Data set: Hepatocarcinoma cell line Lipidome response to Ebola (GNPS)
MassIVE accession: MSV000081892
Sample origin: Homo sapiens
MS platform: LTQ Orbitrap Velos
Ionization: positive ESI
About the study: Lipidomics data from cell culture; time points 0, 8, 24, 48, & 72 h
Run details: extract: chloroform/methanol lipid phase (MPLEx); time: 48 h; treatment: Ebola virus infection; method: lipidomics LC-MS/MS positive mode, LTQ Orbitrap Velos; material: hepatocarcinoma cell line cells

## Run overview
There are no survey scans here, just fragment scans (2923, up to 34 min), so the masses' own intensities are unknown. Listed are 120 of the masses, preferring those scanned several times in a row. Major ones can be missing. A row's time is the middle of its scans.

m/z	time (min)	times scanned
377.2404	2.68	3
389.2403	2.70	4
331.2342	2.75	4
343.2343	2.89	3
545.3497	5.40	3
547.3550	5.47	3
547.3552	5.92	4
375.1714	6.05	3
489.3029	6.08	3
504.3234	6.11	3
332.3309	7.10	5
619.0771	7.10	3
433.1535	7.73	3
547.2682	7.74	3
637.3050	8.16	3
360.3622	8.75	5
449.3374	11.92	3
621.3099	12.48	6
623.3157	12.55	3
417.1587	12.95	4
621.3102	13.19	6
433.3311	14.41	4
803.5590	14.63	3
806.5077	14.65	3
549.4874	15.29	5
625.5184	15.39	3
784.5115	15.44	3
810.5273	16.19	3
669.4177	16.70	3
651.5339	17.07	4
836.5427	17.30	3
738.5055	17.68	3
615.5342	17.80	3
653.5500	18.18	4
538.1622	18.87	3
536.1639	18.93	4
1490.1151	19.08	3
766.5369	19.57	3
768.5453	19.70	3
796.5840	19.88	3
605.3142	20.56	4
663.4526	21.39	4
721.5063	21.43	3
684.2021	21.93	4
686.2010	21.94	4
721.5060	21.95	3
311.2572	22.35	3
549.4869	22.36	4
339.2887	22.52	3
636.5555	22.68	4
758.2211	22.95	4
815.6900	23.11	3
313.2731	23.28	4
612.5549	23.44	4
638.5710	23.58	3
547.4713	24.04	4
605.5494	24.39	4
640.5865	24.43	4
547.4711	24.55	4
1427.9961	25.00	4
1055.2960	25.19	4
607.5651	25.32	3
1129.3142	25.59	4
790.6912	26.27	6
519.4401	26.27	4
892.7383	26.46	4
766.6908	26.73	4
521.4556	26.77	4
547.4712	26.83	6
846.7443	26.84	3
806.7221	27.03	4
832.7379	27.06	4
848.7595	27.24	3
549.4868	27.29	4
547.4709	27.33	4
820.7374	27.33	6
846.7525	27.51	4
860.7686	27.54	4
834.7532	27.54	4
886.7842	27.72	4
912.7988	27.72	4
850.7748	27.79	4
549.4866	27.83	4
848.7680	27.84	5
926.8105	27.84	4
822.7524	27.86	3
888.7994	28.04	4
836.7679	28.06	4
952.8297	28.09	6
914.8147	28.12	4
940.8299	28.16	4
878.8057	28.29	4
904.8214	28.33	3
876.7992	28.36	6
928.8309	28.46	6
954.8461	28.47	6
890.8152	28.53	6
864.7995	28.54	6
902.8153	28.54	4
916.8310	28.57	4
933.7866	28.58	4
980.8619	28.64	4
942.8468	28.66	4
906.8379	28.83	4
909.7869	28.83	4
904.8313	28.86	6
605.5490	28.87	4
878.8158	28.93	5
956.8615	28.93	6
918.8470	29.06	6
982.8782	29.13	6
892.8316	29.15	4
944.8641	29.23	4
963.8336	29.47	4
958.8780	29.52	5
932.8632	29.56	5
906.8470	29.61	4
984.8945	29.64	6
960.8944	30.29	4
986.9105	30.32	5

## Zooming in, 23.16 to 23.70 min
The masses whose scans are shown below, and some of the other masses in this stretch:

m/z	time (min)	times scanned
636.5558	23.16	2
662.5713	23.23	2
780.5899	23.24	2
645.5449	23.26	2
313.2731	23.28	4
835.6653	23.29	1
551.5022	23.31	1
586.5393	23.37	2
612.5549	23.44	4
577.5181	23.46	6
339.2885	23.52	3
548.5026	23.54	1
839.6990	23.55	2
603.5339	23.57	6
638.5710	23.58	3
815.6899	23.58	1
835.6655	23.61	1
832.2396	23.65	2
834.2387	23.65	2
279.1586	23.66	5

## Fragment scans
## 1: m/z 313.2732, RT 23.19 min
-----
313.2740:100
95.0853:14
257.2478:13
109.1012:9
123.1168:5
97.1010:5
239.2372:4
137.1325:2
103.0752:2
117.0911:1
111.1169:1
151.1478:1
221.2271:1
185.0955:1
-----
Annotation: Composition C19H37O3+; not identified further. (p = 1.00). Likely class: Glycerolipids.
Peak assignments:
- 95.0853: C7H11+
- 97.1010: C7H13+
- 103.0752: C5H11O2+
- 109.1012: C8H13+
- 111.1169: C8H15+
- 117.0911: C6H13O2+
- 123.1168: C9H15+
- 137.1325: C10H17+
- 151.1478: C11H19+
- 221.2271: C16H29+
- 239.2372: C16H31O+
- 257.2478: C16H33O2+
- 313.2740: precursor

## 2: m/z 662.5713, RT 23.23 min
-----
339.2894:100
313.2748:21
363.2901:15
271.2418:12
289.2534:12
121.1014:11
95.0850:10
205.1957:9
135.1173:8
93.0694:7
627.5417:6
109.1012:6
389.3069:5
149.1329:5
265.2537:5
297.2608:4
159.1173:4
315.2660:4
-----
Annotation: Ion C41H76NO5+, likely [M+NH4]+ of C41H72O5; structure open. (p = 0.97). Likely class: Glycerolipids.
Peak assignments:
- 93.0694: C7H9+
- 95.0850: C7H11+
- 109.1012: C8H13+
- 121.1014: C9H13+
- 135.1173: C10H15+
- 149.1329: C11H17+
- 159.1173: C12H15+
- 205.1957: C15H25+
- 265.2537: C18H33O+
- 271.2418: C20H31+
- 289.2534: C20H33O+
- 313.2748: C19H37O3+
- 339.2894: C21H39O3+
- 363.2901: C23H39O3+
- 389.3069: C25H41O3+

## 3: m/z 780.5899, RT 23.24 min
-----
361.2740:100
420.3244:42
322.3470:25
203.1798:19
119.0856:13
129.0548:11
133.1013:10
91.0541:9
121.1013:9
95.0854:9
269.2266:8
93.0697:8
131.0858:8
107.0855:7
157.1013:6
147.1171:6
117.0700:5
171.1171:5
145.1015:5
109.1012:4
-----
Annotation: Composition C45H83NO7P+; not identified further. (p = 1.00). Likely class: Glycerophospholipids.
Peak assignments:
- 91.0541: C7H7+
- 93.0697: C7H9+
- 95.0854: C7H11+
- 107.0855: C8H11+
- 109.1012: C8H13+
- 117.0700: C9H9+
- 119.0856: C9H11+
- 121.1013: C9H13+
- 129.0548: C6H9O3+
- 131.0858: C10H11+
- 133.1013: C10H13+
- 145.1015: C11H13+
- 147.1171: C11H15+
- 157.1013: C12H13+
- 171.1171: C13H15+
- 203.1798: C15H23+
- 269.2266: C20H29+
- 322.3470: C22H44N+
- 361.2740: C23H37O3+
- 420.3244: C22H47NO4P+

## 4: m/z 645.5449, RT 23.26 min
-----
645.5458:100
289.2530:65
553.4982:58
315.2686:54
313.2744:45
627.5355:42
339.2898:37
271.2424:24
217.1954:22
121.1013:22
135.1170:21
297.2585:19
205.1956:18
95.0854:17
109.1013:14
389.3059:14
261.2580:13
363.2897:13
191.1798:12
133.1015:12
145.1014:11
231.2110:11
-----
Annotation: Elutes with scan 2, and the two masses fit one molecule, C41H72O5, as [M+NH4]+ there and [M+H]+ here. So this ion is probably C41H73O5+.
Peak assignments:
- 95.0854: C7H11+
- 109.1013: C8H13+
- 121.1013: C9H13+
- 133.1015: C10H13+
- 135.1170: C10H15+
- 145.1014: C11H13+
- 191.1798: C14H23+
- 205.1956: C15H25+
- 217.1954: C16H25+
- 231.2110: C17H27+
- 261.2580: C19H33+
- 271.2424: C20H31+
- 289.2530: C20H33O+
- 297.2585: C22H33+
- 313.2744: C19H37O3+
- 315.2686: C22H35O+
- 339.2898: C21H39O3+
- 363.2897: C23H39O3+
- 389.3059: C25H41O3+
- 553.4982: C38H65O2+
- 627.5355: C41H71O4+
- 645.5458: precursor

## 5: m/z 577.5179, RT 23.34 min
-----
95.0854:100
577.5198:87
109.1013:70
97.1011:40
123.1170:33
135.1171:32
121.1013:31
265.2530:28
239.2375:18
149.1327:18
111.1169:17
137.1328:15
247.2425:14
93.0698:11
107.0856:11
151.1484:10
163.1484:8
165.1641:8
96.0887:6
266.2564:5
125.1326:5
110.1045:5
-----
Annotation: Composition C37H69O4+; not identified further. (p = 1.00). Likely class: Glycerolipids.
Peak assignments:
- 93.0698: C7H9+
- 95.0854: C7H11+
- 97.1011: C7H13+
- 107.0856: C8H11+
- 109.1013: C8H13+
- 111.1169: C8H15+
- 121.1013: C9H13+
- 123.1170: C9H15+
- 125.1326: C9H17+
- 135.1171: C10H15+
- 137.1328: C10H17+
- 149.1327: C11H17+
- 151.1484: C11H19+
- 163.1484: C12H19+
- 165.1641: C12H21+
- 239.2375: C16H31O+
- 247.2425: C18H31+
- 265.2530: C18H33O+
- 577.5198: precursor

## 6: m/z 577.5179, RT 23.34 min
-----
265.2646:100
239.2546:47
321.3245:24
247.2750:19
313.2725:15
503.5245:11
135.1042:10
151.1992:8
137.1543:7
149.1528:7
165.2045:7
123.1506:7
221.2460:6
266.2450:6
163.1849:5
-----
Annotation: Composition C37H69O4+; not identified further. This scan alone may not settle the call. Some main peaks are unassigned, so the spectrum may be mixed.

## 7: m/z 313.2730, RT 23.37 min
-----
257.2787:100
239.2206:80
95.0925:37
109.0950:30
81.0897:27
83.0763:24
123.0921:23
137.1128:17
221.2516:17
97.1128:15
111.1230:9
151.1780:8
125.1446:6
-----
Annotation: Composition C19H37O3+; not identified further. This scan alone may not settle the call. Some main peaks are unassigned, so the spectrum may be mixed.

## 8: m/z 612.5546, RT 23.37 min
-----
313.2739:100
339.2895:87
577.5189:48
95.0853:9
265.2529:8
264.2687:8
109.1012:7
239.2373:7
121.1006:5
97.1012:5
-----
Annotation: Lipid: DG 16:0_18:1 (C37H70O5, [M+NH4]+). Chain lengths come from the fragments; sn-positions and double-bond positions are open.
Peak assignments:
- 95.0853: C7H11+
- 97.1012: C7H13+
- 109.1012: C8H13+
- 121.1006: C9H13+
- 239.2373: C16H31O+
- 264.2687: C18H34N+
- 265.2529: C18H33O+
- 313.2739: C19H37O3+
- 339.2895: C21H39O3+
- 577.5189: C37H69O4+

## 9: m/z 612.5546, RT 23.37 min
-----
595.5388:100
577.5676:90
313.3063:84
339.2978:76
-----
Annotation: Tentative composition C37H74NO5+. This scan alone may not settle the call. Some main peaks are unassigned, so the spectrum may be mixed.

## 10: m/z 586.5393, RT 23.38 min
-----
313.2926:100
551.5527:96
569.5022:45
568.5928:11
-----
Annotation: Composition C35H72NO5+; not identified further. This scan alone may not settle the call. Some main peaks are unassigned, so the spectrum may be mixed.

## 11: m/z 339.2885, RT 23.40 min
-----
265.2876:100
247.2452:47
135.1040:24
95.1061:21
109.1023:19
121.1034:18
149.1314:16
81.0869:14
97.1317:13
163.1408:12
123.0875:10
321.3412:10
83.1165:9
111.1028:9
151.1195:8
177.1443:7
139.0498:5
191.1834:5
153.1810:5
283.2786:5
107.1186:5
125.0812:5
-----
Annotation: Composition C21H39O3+; not identified further. This scan alone may not settle the call. Some main peaks are unassigned, so the spectrum may be mixed.

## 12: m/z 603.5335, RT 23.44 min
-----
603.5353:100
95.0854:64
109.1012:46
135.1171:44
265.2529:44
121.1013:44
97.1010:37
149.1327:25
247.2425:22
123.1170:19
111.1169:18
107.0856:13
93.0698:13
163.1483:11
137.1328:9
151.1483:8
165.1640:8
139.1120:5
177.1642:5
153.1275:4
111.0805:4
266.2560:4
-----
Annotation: Ion C39H71O4+, likely [M+H-H2O]+ of C39H72O5; structure open. (p = 0.96). Likely class: Glycerolipids.
Peak assignments:
- 93.0698: C7H9+
- 95.0854: C7H11+
- 97.1010: C7H13+
- 107.0856: C8H11+
- 109.1012: C8H13+
- 111.0805: C7H11O+
- 111.1169: C8H15+
- 121.1013: C9H13+
- 123.1170: C9H15+
- 135.1171: C10H15+
- 137.1328: C10H17+
- 139.1120: C9H15O+
- 149.1327: C11H17+
- 151.1483: C11H19+
- 153.1275: C10H17O+
- 163.1483: C12H19+
- 165.1640: C12H21+
- 177.1642: C13H21+
- 247.2425: C18H31+
- 265.2529: C18H33O+
- 603.5353: precursor

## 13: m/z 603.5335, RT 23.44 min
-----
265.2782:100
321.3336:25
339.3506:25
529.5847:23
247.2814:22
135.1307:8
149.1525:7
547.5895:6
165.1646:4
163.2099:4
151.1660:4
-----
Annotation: Tentative composition C39H71O4+. This scan alone may not settle the call. Some main peaks are unassigned, so the spectrum may be mixed.

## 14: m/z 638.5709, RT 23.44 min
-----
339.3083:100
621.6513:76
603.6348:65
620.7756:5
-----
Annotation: Tentative composition C39H76NO5+. Some main peaks are unassigned, so the spectrum may be mixed.

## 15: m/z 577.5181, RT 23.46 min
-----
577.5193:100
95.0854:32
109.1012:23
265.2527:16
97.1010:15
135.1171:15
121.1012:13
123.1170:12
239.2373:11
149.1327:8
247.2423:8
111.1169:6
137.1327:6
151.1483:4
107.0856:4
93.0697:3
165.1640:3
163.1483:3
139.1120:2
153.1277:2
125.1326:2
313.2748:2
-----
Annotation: Composition C37H69O4+; not identified further. (p = 1.00). Likely class: Glycerolipids.
Peak assignments:
- 93.0697: C7H9+
- 95.0854: C7H11+
- 97.1010: C7H13+
- 107.0856: C8H11+
- 109.1012: C8H13+
- 111.1169: C8H15+
- 121.1012: C9H13+
- 123.1170: C9H15+
- 125.1326: C9H17+
- 135.1171: C10H15+
- 137.1327: C10H17+
- 139.1120: C9H15O+
- 149.1327: C11H17+
- 151.1483: C11H19+
- 153.1277: C10H17O+
- 163.1483: C12H19+
- 165.1640: C12H21+
- 239.2373: C16H31O+
- 247.2423: C18H31+
- 265.2527: C18H33O+
- 313.2748: C19H37O3+
- 577.5193: precursor

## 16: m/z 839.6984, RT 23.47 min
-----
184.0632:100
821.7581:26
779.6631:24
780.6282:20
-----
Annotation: Ion C49H96N2O6P+, likely [M+H]+ of C49H95N2O6P; structure open. (p = 0.86). Likely class: Sphingolipids. This scan alone may not settle the call.
Peak assignments:
- 184.0632: C11H8N2O+•
- 780.6282: C46H87NO6P+

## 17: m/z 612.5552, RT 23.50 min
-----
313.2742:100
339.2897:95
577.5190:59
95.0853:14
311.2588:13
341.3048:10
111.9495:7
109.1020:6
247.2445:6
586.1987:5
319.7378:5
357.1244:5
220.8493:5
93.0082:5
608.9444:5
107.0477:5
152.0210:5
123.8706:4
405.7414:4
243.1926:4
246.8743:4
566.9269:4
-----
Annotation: The fragments point to diacylglycerol: DG 16:0_18:1, C37H70O5, [M+NH4]+. Double-bond positions are not determined.
Peak assignments:
- 95.0853: C7H11+
- 109.1020: C8H13+
- 311.2588: C19H35O3+
- 313.2742: C19H37O3+
- 339.2897: C21H39O3+
- 341.3048: C21H41O3+
- 577.5190: C37H69O4+

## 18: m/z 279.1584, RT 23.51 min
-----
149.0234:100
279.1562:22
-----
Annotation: Ion C16H23O4+, likely [M+H]+ of C16H22O4; structure open. (p = 0.95). Likely class: Benzene and substituted derivatives.
Candidates for C16H22O4 [M+H]+, with the chance of each:
- Diisobutyl phthalate, CC(C)COC(=O)c1ccccc1C(=O)OCC(C)C, p=29%
- Octyl hydrogen phthalate, CCCCCCCCOC(=O)c1ccccc1C(=O)O, p=7%
- Dibutyl phthalate, CCCCOC(=O)c1ccccc1C(=O)OCCCC, p=6%
- something else, p=58%
Peak assignments:
- 149.0234: C8H5O3+
- 279.1562: precursor

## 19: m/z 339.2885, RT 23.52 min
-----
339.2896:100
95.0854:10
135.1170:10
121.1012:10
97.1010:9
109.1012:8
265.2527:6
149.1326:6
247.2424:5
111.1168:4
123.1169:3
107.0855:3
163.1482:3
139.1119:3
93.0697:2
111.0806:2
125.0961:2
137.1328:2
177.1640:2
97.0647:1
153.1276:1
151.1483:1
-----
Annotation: Composition C21H39O3+; not identified further. (p = 1.00).
Peak assignments:
- 93.0697: C7H9+
- 95.0854: C7H11+
- 97.0647: C6H9O+
- 97.1010: C7H13+
- 107.0855: C8H11+
- 109.1012: C8H13+
- 111.0806: C7H11O+
- 111.1168: C8H15+
- 121.1012: C9H13+
- 123.1169: C9H15+
- 125.0961: C8H13O+
- 135.1170: C10H15+
- 137.1328: C10H17+
- 139.1119: C9H15O+
- 149.1326: C11H17+
- 151.1483: C11H19+
- 153.1276: C10H17O+
- 163.1482: C12H19+
- 177.1640: C13H21+
- 247.2424: C18H31+
- 265.2527: C18H33O+
- 339.2896: precursor

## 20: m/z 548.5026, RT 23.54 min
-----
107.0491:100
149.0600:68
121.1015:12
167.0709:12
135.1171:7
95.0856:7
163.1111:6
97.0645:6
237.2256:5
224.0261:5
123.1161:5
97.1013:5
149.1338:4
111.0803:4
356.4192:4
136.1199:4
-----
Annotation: Tentatively Irganox 1076, CCCCCCCCCCCCCCCCCCOC(=O)CCc1cc(C(C)(C)C)c(O)c(C(C)(C)C)c1 or a related isomer (C35H62O3, [M+NH4]+). (p = 0.53). Likely class: Fatty Acyls.
Peak assignments:
- 95.0856: C7H11+
- 97.0645: C6H9O+
- 97.1013: C7H13+
- 107.0491: C7H7O+
- 111.0803: C7H11O+
- 121.1015: C9H13+
- 123.1161: C9H15+
- 135.1171: C10H15+
- 149.0600: C9H9O2+
- 163.1111: C11H15O+
- 167.0709: C9H11O3+

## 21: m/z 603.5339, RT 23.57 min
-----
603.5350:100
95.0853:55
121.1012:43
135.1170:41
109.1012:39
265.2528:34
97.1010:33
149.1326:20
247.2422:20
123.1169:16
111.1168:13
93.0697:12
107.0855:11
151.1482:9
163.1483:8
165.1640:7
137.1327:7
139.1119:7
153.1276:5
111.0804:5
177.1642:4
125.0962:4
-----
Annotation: Ion C39H71O4+, likely [M+H-H2O]+ of C39H72O5; structure open. (p = 0.96). Likely class: Glycerolipids.
Peak assignments:
- 93.0697: C7H9+
- 95.0853: C7H11+
- 97.1010: C7H13+
- 107.0855: C8H11+
- 109.1012: C8H13+
- 111.0804: C7H11O+
- 111.1168: C8H15+
- 121.1012: C9H13+
- 123.1169: C9H15+
- 125.0962: C8H13O+
- 135.1170: C10H15+
- 137.1327: C10H17+
- 139.1119: C9H15O+
- 149.1326: C11H17+
- 151.1482: C11H19+
- 153.1276: C10H17O+
- 163.1483: C12H19+
- 165.1640: C12H21+
- 177.1642: C13H21+
- 247.2422: C18H31+
- 265.2528: C18H33O+
- 603.5350: precursor

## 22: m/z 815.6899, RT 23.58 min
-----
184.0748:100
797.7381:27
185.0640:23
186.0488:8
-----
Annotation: Tentative composition C47H94N2O6P+. What was isolated is the M+2 isotope of that ion.

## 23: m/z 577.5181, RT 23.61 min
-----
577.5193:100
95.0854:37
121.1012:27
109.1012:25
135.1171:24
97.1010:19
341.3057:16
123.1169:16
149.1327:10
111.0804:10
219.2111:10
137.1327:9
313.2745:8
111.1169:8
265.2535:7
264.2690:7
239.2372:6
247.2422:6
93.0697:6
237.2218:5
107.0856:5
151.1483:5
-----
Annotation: Composition C37H69O4+; not identified further. (p = 1.00). Likely class: Glycerolipids.
Peak assignments:
- 93.0697: C7H9+
- 95.0854: C7H11+
- 97.1010: C7H13+
- 107.0856: C8H11+
- 109.1012: C8H13+
- 111.0804: C7H11O+
- 111.1169: C8H15+
- 121.1012: C9H13+
- 123.1169: C9H15+
- 135.1171: C10H15+
- 137.1327: C10H17+
- 149.1327: C11H17+
- 151.1483: C11H19+
- 219.2111: C16H27+
- 237.2218: C16H29O+
- 239.2372: C16H31O+
- 247.2422: C18H31+
- 265.2535: C18H33O+
- 313.2745: C19H37O3+
- 341.3057: C21H41O3+
- 577.5193: precursor

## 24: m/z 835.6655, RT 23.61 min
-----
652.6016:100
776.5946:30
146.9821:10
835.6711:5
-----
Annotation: Lipid SM 42:2;O2 (C47H93N2O6P, [M+Na]+); chains and positions are not fixed. (p = 0.95).
Peak assignments:
- 146.9821: C2H5NaO4P+
- 776.5946: C44H84NNaO6P+
- 835.6711: precursor

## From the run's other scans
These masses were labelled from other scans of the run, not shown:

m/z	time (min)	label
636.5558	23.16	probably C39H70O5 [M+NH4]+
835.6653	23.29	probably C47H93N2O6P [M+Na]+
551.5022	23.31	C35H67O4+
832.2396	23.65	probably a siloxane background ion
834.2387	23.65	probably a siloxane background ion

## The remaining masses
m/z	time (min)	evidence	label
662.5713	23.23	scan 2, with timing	probably [M+NH4]+ of the molecule that gives 645.5449 (C41H72O5)
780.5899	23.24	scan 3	C45H83NO7P+
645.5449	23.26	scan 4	probably C41H72O5 [M+H]+
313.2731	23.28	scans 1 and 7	C19H37O3+
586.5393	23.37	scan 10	probably C35H72NO5+ (the spectrum may be mixed)
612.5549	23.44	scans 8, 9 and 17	DG 16:0_18:1, C37H70O5 [M+NH4]+
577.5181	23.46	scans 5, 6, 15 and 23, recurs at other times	C37H69O4+ (perhaps background, or a peak's tail)
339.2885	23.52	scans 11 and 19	probably C21H39O3+ (the spectrum may be mixed)
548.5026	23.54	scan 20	tentatively Irganox 1076 or an isomer, C35H62O3 [M+NH4]+, usually a lab contaminant
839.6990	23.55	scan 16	probably C49H95N2O6P [M+H]+
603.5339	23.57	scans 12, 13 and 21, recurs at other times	probably C39H72O5 [M+H-H2O]+ (perhaps background, or a peak's tail)
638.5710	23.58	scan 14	tentatively C39H76NO5+ (the spectrum may be mixed)
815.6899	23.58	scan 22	perhaps an isotope peak of C47H94N2O6P+
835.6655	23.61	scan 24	SM 42:2;O2, C47H93N2O6P [M+Na]+
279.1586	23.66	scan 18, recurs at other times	probably C16H22O4 [M+H]+ (perhaps background, or a peak's tail)

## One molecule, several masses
- At 23.26 min, 2 masses probably come from one molecule, C41H72O5: 645.5449 [M+H]+ and 662.5713 [M+NH4]+.